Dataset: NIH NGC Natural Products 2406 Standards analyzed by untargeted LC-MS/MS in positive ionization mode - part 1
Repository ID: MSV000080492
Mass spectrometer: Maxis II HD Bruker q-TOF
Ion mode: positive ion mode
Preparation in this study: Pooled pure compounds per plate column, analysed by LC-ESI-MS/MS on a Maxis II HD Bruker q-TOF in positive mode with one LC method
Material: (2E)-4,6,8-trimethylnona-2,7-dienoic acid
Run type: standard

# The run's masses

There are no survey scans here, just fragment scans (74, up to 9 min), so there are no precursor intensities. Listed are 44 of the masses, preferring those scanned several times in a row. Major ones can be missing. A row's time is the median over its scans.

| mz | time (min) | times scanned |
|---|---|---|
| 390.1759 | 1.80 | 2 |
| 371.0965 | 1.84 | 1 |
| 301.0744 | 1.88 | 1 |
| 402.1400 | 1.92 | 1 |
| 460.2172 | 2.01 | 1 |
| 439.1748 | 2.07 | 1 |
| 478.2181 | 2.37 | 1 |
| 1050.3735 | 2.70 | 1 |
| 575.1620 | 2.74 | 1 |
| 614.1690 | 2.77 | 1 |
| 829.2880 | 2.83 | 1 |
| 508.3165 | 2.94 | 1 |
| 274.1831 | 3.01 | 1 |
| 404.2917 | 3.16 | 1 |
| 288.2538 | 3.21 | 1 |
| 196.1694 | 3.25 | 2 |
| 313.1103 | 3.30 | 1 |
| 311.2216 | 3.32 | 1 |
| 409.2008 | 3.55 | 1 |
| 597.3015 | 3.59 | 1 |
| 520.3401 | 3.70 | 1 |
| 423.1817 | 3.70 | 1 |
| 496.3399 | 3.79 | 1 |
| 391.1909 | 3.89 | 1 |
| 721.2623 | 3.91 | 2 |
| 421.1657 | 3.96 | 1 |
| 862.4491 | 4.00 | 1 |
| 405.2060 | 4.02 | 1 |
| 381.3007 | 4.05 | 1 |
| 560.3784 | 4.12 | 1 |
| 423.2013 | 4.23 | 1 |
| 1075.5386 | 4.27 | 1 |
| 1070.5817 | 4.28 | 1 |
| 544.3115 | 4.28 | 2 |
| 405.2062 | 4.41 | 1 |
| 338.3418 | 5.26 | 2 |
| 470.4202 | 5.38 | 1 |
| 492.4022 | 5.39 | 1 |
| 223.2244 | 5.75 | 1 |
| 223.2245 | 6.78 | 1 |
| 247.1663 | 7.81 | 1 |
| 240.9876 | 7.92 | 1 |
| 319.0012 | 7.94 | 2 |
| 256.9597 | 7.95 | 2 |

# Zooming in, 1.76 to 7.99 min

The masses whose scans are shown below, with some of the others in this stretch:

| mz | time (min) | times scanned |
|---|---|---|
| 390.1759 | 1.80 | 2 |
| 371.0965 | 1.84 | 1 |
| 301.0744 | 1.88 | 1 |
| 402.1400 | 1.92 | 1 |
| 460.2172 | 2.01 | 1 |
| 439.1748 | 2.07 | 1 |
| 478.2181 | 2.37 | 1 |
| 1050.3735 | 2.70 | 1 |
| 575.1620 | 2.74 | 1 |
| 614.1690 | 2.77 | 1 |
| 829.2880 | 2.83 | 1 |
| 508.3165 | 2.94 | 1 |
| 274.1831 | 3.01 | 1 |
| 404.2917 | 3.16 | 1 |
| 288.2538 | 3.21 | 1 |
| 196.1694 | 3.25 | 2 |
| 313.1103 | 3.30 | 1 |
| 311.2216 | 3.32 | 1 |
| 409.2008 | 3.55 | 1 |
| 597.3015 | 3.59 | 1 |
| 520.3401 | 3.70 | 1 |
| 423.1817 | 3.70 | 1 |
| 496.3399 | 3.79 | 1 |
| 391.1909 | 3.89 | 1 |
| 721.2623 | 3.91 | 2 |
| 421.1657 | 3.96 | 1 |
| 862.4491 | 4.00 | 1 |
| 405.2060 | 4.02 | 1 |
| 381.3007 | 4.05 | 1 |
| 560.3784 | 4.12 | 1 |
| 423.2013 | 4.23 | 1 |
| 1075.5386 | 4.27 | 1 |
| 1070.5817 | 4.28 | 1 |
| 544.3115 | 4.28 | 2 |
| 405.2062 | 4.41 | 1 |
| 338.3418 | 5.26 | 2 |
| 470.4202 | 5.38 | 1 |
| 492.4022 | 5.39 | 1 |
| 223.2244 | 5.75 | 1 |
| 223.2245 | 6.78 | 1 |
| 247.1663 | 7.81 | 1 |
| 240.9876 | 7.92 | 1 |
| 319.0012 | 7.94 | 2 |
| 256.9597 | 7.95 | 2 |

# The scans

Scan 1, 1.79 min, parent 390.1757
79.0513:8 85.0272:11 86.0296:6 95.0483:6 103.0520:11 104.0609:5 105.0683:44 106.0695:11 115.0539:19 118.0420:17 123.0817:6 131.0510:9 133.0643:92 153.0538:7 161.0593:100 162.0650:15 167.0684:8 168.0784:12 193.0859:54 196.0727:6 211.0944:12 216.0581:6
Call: [M+NH4]+ of C17H24O9: Syringin, COc1cc(C=CCO)cc(OC)c1OC1OC(CO)C(O)C(O)C1O, or an isomer much like it. Estimated probability 0.96.
Ranked candidates for C17H24O9 [M+NH4]+:
Syringin, COc1cc(C=CCO)cc(OC)c1OC1OC(CO)C(O)C(O)C1O, p=47%
COc1cc(C=CCO)cc(CO)c1OC1OC(CO)C(O)C(O)C1O, p=6%
COc1cc(OC2OC(CO)C(O)C(O)C2O)c(OC)cc1C=CCO (in silico), p=4%
COc1cc(C=CCO)c(OC)c(OC2OC(CO)C(O)C(O)C2O)c1, p=3%
C=CC(O)c1cc(OC)c(OC2OC(CO)C(O)C(O)C2O)c(OC)c1, p=3%
other, p=37%
Assigned peaks:
211.0944: C11H15O4+
193.0859: C11H13O3+
167.0684: C9H11O3+
161.0593: C10H9O2+
153.0538: C8H9O3+
133.0643: C9H9O+
123.0817: C8H11O+
115.0539: C9H7+
105.0683: C8H9+
95.0483: C6H7O+
85.0272: C4H5O2+

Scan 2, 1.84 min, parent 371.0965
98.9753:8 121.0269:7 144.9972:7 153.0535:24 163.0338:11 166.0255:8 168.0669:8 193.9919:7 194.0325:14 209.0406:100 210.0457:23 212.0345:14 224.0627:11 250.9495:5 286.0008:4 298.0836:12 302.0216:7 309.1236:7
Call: Composition C16H19O10+; not identified further. Some main peaks are unassigned, so the spectrum may be mixed.

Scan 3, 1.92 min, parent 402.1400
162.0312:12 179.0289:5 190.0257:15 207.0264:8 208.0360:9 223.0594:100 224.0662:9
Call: [M+NH4]+ of C17H20O10: COc1cc2ccc(=O)oc2c(OC2OC(CO)C(O)C(O)C2O)c1OC, or an isomer much like it. Estimated probability 0.90. Likely class: Coumarins and derivatives.
Assigned peaks:
223.0594: C11H11O5+
207.0264: C10H7O5+

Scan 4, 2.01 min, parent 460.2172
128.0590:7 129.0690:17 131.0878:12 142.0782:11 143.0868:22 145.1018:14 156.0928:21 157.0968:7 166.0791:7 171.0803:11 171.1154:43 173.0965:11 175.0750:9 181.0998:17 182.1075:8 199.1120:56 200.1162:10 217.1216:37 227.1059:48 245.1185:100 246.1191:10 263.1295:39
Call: Composition C21H34NO10+; not identified further. Estimated probability 0.99.
Assigned peaks:
245.1185: C15H17O3+
227.1059: C15H15O2+
217.1216: C14H17O2+
199.1120: C14H15O+
181.0998: C14H13+
175.0750: C11H11O2+
173.0965: C12H13O+
171.1154: C13H15+
171.0803: C12H11O+
145.1018: C11H13+
143.0868: C11H11+
129.0690: C10H9+

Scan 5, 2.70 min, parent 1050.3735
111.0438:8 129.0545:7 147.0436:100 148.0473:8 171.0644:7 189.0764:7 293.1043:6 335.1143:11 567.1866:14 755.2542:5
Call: C49H64NO24+; most likely C49H60O24 as [M+NH4]+. No structure assigned. Estimated probability 0.97.
Ranked candidates for C49H60O24 [M+NH4]+:
CC(=O)OC1C(OC2C(C)OC(Oc3cc(O)c(C4OCC(O)C(O)C4OC4OC(C)C(O)C(O)C4O)c(O)c3C(=O)CCc3ccc(O)cc3)C(OC(=O)C=Cc3ccc(O)cc3)C2O)OC(C)C(O)C1O, p=25%
CC(=O)OC1C(O)C(C)OC(OC2C(C)OC(OC3C(C)OC(c4c(O)cc(OC5OC(CO)C(O)C5O)c(C(=O)CCc5ccc(O)cc5)c4O)C(O)C3O)C(O)C2OC(=O)C=Cc2ccc(O)cc2)C1O, p=13%
CC(=O)OC1C(C)OC(OC2C(C)OC(OC3C(C)OC(c4c(O)cc(OC5OC(CO)C(O)C5O)c(C(=O)CCc5ccc(O)cc5)c4O)C(O)C3O)C(O)C2OC(=O)C=Cc2ccc(O)cc2)C(O)C1O, p=7%
other, p=55%
Assigned peaks:
189.0764: C8H13O5+
171.0644: C8H11O4+
147.0436: C9H7O2+
129.0545: C6H9O3+
111.0438: C6H7O2+

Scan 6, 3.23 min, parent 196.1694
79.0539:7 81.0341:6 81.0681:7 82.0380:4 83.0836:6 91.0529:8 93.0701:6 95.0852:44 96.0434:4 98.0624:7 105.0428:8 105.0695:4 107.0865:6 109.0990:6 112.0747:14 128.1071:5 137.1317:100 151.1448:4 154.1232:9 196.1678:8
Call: Best ion formula, uncertain: C12H22NO+. Estimated probability 0.81.
Assigned peaks:
196.1678: precursor
154.1232: C9H16NO+
137.1317: C10H17+
128.1071: C7H14NO+
112.0747: C6H10NO+
107.0865: C8H11+
105.0695: C8H9+
96.0434: C5H6NO+
95.0852: C7H11+
93.0701: C7H9+
91.0529: C7H7+
83.0836: C6H11+
81.0681: C6H9+
81.0341: C5H5O+
79.0539: C6H7+

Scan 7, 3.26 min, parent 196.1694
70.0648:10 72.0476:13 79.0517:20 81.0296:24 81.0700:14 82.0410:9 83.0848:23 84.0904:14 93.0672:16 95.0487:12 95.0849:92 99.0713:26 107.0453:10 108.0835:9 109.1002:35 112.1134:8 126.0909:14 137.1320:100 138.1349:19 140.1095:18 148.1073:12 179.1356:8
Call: Composition C12H22NO+; not identified further. Estimated probability 0.97.
Assigned peaks:
137.1320: C10H17+
126.0909: C7H12NO+
112.1134: C7H14N+
109.1002: C8H13+
95.0849: C7H11+
95.0487: C6H7O+
83.0848: C6H11+
81.0700: C6H9+
70.0648: C4H8N+

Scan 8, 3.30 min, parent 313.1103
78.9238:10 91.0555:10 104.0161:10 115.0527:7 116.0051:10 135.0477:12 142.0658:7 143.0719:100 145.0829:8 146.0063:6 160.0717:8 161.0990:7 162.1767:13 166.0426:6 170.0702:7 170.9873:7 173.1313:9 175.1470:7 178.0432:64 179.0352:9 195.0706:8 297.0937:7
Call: Best ion formula, uncertain: C18H18ClN2O+. Estimated probability 0.58.
Ranked candidates for C18H17ClN2O [M+H]+:
N-[2-(6-chloro-1H-indol-3-yl)ethyl]-2-phenylacetamide, O=C(Cc1ccccc1)NCCc1c[nH]c2cc(Cl)ccc12, p=9%
N-[2-(5-chloro-1H-indol-3-yl)ethyl]-2-phenylacetamide, O=C(Cc1ccccc1)NCCc1c[nH]c2ccc(Cl)cc12, p=6%
COc1ccc(C2NCCc3c2[nH]c2ccc(Cl)cc32)cc1, p=5%
other, p=80%
Assigned peaks:
179.0352: C9H8ClN2+
178.0432: C10H9ClN+
166.0426: C9H9ClN+
142.0658: C10H8N+
115.0527: C9H7+
91.0555: C7H7+

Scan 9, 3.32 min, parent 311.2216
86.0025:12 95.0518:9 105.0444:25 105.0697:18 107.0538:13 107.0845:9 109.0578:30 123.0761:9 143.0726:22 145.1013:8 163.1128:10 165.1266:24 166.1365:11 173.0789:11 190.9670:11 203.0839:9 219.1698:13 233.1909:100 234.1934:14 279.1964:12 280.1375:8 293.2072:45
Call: Best ion formula, uncertain: C18H31O4+. Estimated probability 0.72.
Assigned peaks:
293.2072: C18H29O3+
279.1964: C17H27O3+
233.1909: C16H25O+
173.0789: C8H13O4+
165.1266: C11H17O+
163.1128: C11H15O+
145.1013: C11H13+
107.0845: C8H11+
105.0697: C8H9+

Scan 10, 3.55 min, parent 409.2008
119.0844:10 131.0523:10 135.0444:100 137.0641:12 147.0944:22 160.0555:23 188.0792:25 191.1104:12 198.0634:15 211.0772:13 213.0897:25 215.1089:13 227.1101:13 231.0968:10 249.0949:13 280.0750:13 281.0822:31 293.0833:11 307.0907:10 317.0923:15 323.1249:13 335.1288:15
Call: Best ion formula, uncertain: C25H29O5+. Estimated probability 0.54.
Ranked candidates for C25H28O5 [M+H]+:
CC(C)=CCc1c(O)ccc2c1OCC1c3ccc4c(c3OC21)CC(O)C(C)(C)O4, p=15%
CC(C)=CCc1cc2c(cc1O)OCC1c3ccc4c(c3OC21)CC(O)C(C)(C)O4, p=6%
other, p=79%
Assigned peaks:
335.1288: C21H19O4+
323.1249: C20H19O4+
293.0833: C18H13O4+
281.0822: C17H13O4+
213.0897: C14H13O2+
211.0772: C14H11O2+
135.0444: C8H7O2+
119.0844: C9H11+

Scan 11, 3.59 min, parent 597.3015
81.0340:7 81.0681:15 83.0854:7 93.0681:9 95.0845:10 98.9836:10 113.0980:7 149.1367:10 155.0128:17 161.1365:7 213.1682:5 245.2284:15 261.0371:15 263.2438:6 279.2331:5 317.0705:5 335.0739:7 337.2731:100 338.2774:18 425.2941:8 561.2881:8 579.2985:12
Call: Tentatively the lipid LPI 18:2 (C27H49O12P, [M+H]+). Estimated probability 0.61.
Assigned peaks:
579.2985: C27H48O11P+
425.2941: C24H41O6+
337.2731: C21H37O3+
335.0739: C9H20O11P+
279.2331: C18H31O2+
245.2284: C18H29+
98.9836: H4O4P+
95.0845: C7H11+
93.0681: C7H9+
83.0854: C6H11+
81.0681: C6H9+
81.0340: C5H5O+

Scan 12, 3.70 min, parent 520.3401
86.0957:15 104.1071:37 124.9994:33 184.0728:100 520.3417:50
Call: C26H51NO7P+; most likely C26H50NO7P as [M+H]+. No structure assigned. Estimated probability 0.96. Likely class: Glycerophospholipids.
Assigned peaks:
520.3417: precursor
184.0728: C5H15NO4P+
124.9994: C2H6O4P+
104.1071: C5H14NO+
86.0957: C5H12N+

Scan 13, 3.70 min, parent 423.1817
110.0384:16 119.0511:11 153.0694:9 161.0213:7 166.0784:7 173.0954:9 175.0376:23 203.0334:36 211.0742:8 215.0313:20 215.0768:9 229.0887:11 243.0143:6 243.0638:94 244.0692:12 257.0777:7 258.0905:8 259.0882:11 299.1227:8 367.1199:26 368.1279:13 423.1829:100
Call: C25H27O6+; most likely C25H26O6 as [M+H]+. No structure assigned. A better scan would help confirm this. Estimated probability 0.80.
Assigned peaks:
423.1829: precursor
367.1199: C21H19O6+
257.0777: C15H13O4+
243.0638: C14H11O4+
215.0313: C12H7O4+
211.0742: C14H11O2+
203.0334: C11H7O4+
175.0376: C10H7O3+
173.0954: C12H13O+
161.0213: C9H5O3+
153.0694: C12H9+

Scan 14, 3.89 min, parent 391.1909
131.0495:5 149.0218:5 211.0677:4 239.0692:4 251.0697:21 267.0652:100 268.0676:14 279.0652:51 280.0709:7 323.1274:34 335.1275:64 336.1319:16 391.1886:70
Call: [M+H]+ of C25H26O4; a weak lead is Erysubin F, CC(C)=CCc1cc(-c2coc3c(CC=C(C)C)c(O)ccc3c2=O)ccc1O or something close to it. Estimated probability 0.70. Likely class: Isoflavonoids.
Assigned peaks:
391.1886: precursor
335.1275: C21H19O4+
323.1274: C20H19O4+
279.0652: C17H11O4+
267.0652: C16H11O4+
251.0697: C16H11O3+
239.0692: C15H11O3+
149.0218: C8H5O3+
131.0495: C9H7O+

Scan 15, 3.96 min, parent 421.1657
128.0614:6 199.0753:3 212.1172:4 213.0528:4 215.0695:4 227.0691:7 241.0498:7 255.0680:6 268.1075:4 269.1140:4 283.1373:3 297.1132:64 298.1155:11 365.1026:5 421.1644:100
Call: Best ion formula, uncertain: C25H25O6+. A better scan would help confirm this. Estimated probability 0.66.
Ranked candidates for C25H24O6 [M+H]+:
Calophyllic acid, CC1Oc2c3c(c(C(=CC(=O)O)c4ccccc4)c(O)c2C(=O)C1C)OC(C)(C)C=C3, p=30%
other, p=70%
Assigned peaks:
421.1644: precursor
365.1026: C21H17O6+
297.1132: C18H17O4+
269.1140: C17H17O3+
241.0498: C14H9O4+
227.0691: C14H11O3+
215.0695: C13H11O3+
213.0528: C13H9O3+
199.0753: C13H11O2+

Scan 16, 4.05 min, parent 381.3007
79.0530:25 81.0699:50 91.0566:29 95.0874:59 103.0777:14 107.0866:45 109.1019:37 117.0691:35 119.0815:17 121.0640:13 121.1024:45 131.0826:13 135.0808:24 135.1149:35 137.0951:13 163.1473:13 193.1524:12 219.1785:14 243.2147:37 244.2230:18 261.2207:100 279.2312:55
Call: Best ion formula, uncertain: C23H41O4+. Estimated probability 0.74.
Assigned peaks:
279.2312: C18H31O2+
261.2207: C18H29O+
163.1473: C12H19+
137.0951: C9H13O+
135.1149: C10H15+
135.0808: C9H11O+
121.1024: C9H13+
121.0640: C8H9O+
117.0691: C9H9+
109.1019: C8H13+
107.0866: C8H11+
81.0699: C6H9+
79.0530: C6H7+

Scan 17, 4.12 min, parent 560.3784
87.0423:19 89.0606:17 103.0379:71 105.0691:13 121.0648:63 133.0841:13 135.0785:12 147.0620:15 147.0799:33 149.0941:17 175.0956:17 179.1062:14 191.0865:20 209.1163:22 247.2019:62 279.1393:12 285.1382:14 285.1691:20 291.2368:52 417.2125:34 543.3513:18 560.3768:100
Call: Composition C29H54NO9+; not identified further. Estimated probability 0.97.
Assigned peaks:
560.3768: precursor
543.3513: C29H51O9+
417.2125: C20H33O9+
285.1691: C15H25O5+
279.1393: C19H19O2+
209.1163: C12H17O3+
191.0865: C15H11+
179.1062: C11H15O2+
175.0956: C8H15O4+
149.0941: C10H13O+
147.0799: C10H11O+
135.0785: C9H11O+
133.0841: C6H13O3+
121.0648: C8H9O+
105.0691: C8H9+
103.0379: C4H7O3+
89.0606: C4H9O2+
87.0423: C4H7O2+

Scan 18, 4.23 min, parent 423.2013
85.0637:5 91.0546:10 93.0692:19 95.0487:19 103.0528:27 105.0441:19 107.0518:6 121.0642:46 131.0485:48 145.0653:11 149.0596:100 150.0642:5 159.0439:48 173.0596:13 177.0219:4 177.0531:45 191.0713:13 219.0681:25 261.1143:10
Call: C22H31O8+; most likely C22H30O8 as [M+H]+. No structure assigned. Estimated probability 0.87. Likely class: Prenol lipids.
Ranked candidates for C22H30O8 [M+H]+:
Valtrate, CC(=O)OCC1=COC(OC(=O)CC(C)C)C2C1=CC(OC(=O)CC(C)C)C21CO1, p=47%
Isovaltrate, CC(=O)OC1C=C2C(COC(=O)CC(C)C)=COC(OC(=O)CC(C)C)C2C12CO2, p=17%
CC(=O)OCC1=CC(OC(=O)CC(C)C)C2C(=C1)OC1(CO1)C2OC(=O)CC(C)C, p=4%
other, p=32%
Assigned peaks:
261.1143: C15H17O4+
191.0713: C11H11O3+
177.0531: C10H9O3+
173.0596: C11H9O2+
159.0439: C10H7O2+
149.0596: C9H9O2+
145.0653: C10H9O+
131.0485: C9H7O+
121.0642: C8H9O+
103.0528: C8H7+
95.0487: C6H7O+
93.0692: C7H9+
91.0546: C7H7+
85.0637: C5H9O+

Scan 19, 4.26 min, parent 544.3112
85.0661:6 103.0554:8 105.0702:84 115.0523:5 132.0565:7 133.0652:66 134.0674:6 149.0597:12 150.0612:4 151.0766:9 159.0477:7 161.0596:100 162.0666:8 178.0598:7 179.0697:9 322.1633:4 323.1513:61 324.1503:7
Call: Tentatively CC(=O)OC1CC2C(COC(=O)CC(C)C)=COC(OC(=O)CC(C)C)C2C1(O)COC(=O)CC(C)C (C27H42O10, [M+NH4]+). Estimated probability 0.61. Likely class: Carboxylic acids and derivatives.
Ranked candidates for C27H42O10 [M+NH4]+:
CC(=O)OC1CC2C(COC(=O)CC(C)C)=COC(OC(=O)CC(C)C)C2C1(O)COC(=O)CC(C)C, p=61%
CC(=O)OCC1=COC(OC(=O)CC(C)C)C2C1CC(OC(=O)CC(C)C)C2(O)COC(=O)CC(C)C (in silico), p=3%
other, p=36%
Assigned peaks:
323.1513: C17H23O6+
322.1633: C17H24NO5+
179.0697: C10H11O3+
161.0596: C10H9O2+
151.0766: C9H11O2+
149.0597: C9H9O2+
133.0652: C9H9O+
115.0523: C9H7+
105.0702: C8H9+
103.0554: C8H7+
85.0661: C5H9O+

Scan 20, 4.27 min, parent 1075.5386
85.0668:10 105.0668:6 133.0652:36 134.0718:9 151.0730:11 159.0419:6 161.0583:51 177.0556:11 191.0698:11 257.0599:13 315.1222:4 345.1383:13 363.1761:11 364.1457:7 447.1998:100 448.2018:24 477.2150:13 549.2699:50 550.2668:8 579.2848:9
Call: Appears at about the same time as scan 19, and the two masses fit one molecule, C27H42O10, as [M+NH4]+ there and [2M+Na]+ here. So this ion is probably C54H84NaO20+.
Assigned peaks:
345.1383: C12H25O11+
177.0556: C10H9O3+
151.0730: C7H12NaO2+
133.0652: C9H9O+

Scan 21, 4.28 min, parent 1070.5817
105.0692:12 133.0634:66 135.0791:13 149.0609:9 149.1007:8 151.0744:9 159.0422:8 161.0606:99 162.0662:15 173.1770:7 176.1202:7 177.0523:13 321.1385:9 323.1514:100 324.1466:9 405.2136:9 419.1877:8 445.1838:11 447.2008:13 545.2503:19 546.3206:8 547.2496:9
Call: Comes out with scan 19, and the two masses fit one molecule, C27H42O10, as [M+NH4]+ there and [2M+NH4]+ here. Tentatively CC(=O)OC1CC2C(COC(=O)CC(C)C)=COC(OC(=O)CC(C)C)C2C1(O)COC(=O)CC(C)C (C27H42O10, [2M+NH4]+). Estimated probability 0.56. Likely class: Carboxylic acids and derivatives. This ion alone may not settle the call.
Assigned peaks:
447.2008: C24H31O8+
405.2136: C19H33O9+
324.1466: C16H22NO6+
177.0523: C10H9O3+
161.0606: C10H9O2+
159.0422: C10H7O2+
151.0744: C9H11O2+
149.0609: C9H9O2+
135.0791: C9H11O+
133.0634: C9H9O+
105.0692: C8H9+

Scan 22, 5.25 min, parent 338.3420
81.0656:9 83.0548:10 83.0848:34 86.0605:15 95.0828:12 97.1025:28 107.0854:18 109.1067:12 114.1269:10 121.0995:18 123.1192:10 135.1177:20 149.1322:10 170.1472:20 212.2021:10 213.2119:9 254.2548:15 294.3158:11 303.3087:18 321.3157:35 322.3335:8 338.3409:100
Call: Probably FA 22:1 amide, C22H43NO, as [M+H]+. Estimated probability 0.76.
Assigned peaks:
338.3409: precursor
321.3157: C22H41O+
294.3158: C20H40N+
212.2021: C13H26NO+
149.1322: C11H17+
135.1177: C10H15+
121.0995: C9H13+
114.1269: C7H16N+
107.0854: C8H11+
97.1025: C7H13+
86.0605: C4H8NO+
83.0848: C6H11+

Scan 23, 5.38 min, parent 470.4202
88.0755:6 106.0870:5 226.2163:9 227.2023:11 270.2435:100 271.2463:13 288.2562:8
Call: C28H56NO4+; most likely C28H55NO4 as [M+H]+. No structure assigned. Estimated probability 0.97. Likely class: Fatty Acyls.
Ranked candidates for C28H55NO4 [M+H]+:
2-[dodecanoyl(2-hydroxyethyl)amino]ethyl dodecanoate, CCCCCCCCCCCC(=O)OCCN(CCO)C(=O)CCCCCCCCCCC, p=43%
2-(2-dodecanoyloxyethylamino)ethyl dodecanoate, CCCCCCCCCCCC(=O)OCCNCCOC(=O)CCCCCCCCCCC, p=8%
other, p=49%
Assigned peaks:
288.2562: C16H34NO3+
270.2435: C16H32NO2+
227.2023: C14H27O2+
226.2163: C14H28NO+
106.0870: C4H12NO2+
88.0755: C4H10NO+

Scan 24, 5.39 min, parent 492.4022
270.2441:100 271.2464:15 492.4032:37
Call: Appears at about the same time as scan 23, and the two masses fit one molecule, C28H55NO4, as [M+H]+ there and [M+Na]+ here. The ion is then C28H55NNaO4+.
Assigned peaks:
492.4032: precursor
270.2441: C16H32NO2+

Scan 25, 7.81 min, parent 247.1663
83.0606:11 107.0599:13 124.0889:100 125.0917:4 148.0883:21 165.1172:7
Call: Best ion formula, uncertain: C12H19N6+. Some main peaks are unassigned, so the spectrum may be mixed.

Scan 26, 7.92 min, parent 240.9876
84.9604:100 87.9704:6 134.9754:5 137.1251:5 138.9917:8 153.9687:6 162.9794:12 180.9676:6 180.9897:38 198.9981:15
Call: Reads as inorganic or metal-containing ion. A better scan would help confirm this. Estimated probability 0.77.

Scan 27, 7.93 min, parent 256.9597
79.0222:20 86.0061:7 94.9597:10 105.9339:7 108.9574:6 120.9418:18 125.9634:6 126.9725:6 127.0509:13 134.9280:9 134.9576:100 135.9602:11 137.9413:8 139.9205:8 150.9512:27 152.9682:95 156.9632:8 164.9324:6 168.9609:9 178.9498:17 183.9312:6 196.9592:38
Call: Reads as inorganic or metal-containing ion. A better scan would help confirm this. Estimated probability 0.75.

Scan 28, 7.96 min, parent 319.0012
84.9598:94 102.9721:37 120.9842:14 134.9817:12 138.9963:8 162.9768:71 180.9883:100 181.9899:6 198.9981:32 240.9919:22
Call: Reads as inorganic or metal-containing ion. Estimated probability 0.80.

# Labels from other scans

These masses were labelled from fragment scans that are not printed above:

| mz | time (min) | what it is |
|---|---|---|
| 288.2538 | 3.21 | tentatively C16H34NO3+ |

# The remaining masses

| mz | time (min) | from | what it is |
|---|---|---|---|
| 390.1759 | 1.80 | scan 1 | Syringin or an isomer, C17H24O9 [M+NH4]+ |
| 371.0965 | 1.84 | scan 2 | probably C16H19O10+ (the spectrum may be mixed) |
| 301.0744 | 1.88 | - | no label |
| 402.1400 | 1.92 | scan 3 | COc1cc2ccc(=O)oc2c(OC2OC(CO)C(O)C(O)C2O)c1OC or an isomer, C17H20O10 [M+NH4]+ |
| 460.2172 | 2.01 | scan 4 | C21H34NO10+ |
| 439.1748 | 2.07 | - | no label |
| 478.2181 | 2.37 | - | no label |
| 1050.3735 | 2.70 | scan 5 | probably C49H60O24 [M+NH4]+ |
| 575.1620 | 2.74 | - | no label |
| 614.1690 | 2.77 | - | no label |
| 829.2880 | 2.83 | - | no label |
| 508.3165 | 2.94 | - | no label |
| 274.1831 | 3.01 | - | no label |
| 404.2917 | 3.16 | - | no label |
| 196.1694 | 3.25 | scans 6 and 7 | tentatively C12H22NO+ |
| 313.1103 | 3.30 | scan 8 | tentatively C18H18ClN2O+ |
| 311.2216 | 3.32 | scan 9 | tentatively C18H31O4+ |
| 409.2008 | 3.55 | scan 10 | tentatively C25H29O5+ |
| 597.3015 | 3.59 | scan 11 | tentatively LPI 18:2, C27H49O12P [M+H]+ |
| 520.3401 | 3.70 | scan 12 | probably C26H50NO7P [M+H]+ |
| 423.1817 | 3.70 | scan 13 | probably C25H26O6 [M+H]+ |
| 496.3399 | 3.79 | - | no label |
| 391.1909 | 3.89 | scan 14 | tentatively Erysubin F or an isomer, C25H26O4 [M+H]+ |
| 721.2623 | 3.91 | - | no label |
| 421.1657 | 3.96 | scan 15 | tentatively C25H25O6+ |
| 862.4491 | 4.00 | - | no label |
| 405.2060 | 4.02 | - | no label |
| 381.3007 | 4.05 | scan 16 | tentatively C23H41O4+ |
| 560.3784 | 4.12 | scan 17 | C29H54NO9+ |
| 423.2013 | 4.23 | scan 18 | probably C22H30O8 [M+H]+ |
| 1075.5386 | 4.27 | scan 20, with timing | probably [2M+Na]+ of the molecule that gives 544.3115 (C27H42O10) |
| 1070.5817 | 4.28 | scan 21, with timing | probably [2M+NH4]+ of the molecule that gives 544.3115 (C27H42O10) |
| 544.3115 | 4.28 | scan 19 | tentatively CC(=O)OC1CC2C(COC(=O)CC(C)C)=COC(OC(=O)CC(C)C)C2C1(O)COC(=O)CC(C)C, C27H42O10 [M+NH4]+ |
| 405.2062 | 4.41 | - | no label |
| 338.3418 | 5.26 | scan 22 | likely FA 22:1 amide, C22H43NO [M+H]+, usually a lab contaminant |
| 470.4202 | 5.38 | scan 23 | probably C28H55NO4 [M+H]+ |
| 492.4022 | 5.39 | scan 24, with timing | probably [M+Na]+ of the molecule that gives 470.4202 (C28H55NO4) |
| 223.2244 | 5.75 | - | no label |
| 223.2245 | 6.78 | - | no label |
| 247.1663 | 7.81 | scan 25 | tentatively C12H19N6+ (the spectrum may be mixed) |
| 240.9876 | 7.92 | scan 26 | probably an inorganic or metal-containing ion |
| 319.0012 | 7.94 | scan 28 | probably an inorganic or metal-containing ion |
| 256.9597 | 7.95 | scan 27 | probably an inorganic or metal-containing ion |

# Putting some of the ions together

- At 4.28 min, 3 masses probably come from one molecule, tentatively CC(=O)OC1CC2C(COC(=O)CC(C)C)=COC(OC(=O)CC(C)C)C2C1(O)COC(=O)CC(C)C (C27H42O10): 544.3115 [M+NH4]+, 1075.5386 [2M+Na]+ and 1070.5817 [2M+NH4]+.
- At 5.38 min, 2 masses probably come from one molecule, C28H55NO4: 470.4202 [M+H]+ and 492.4022 [M+Na]+.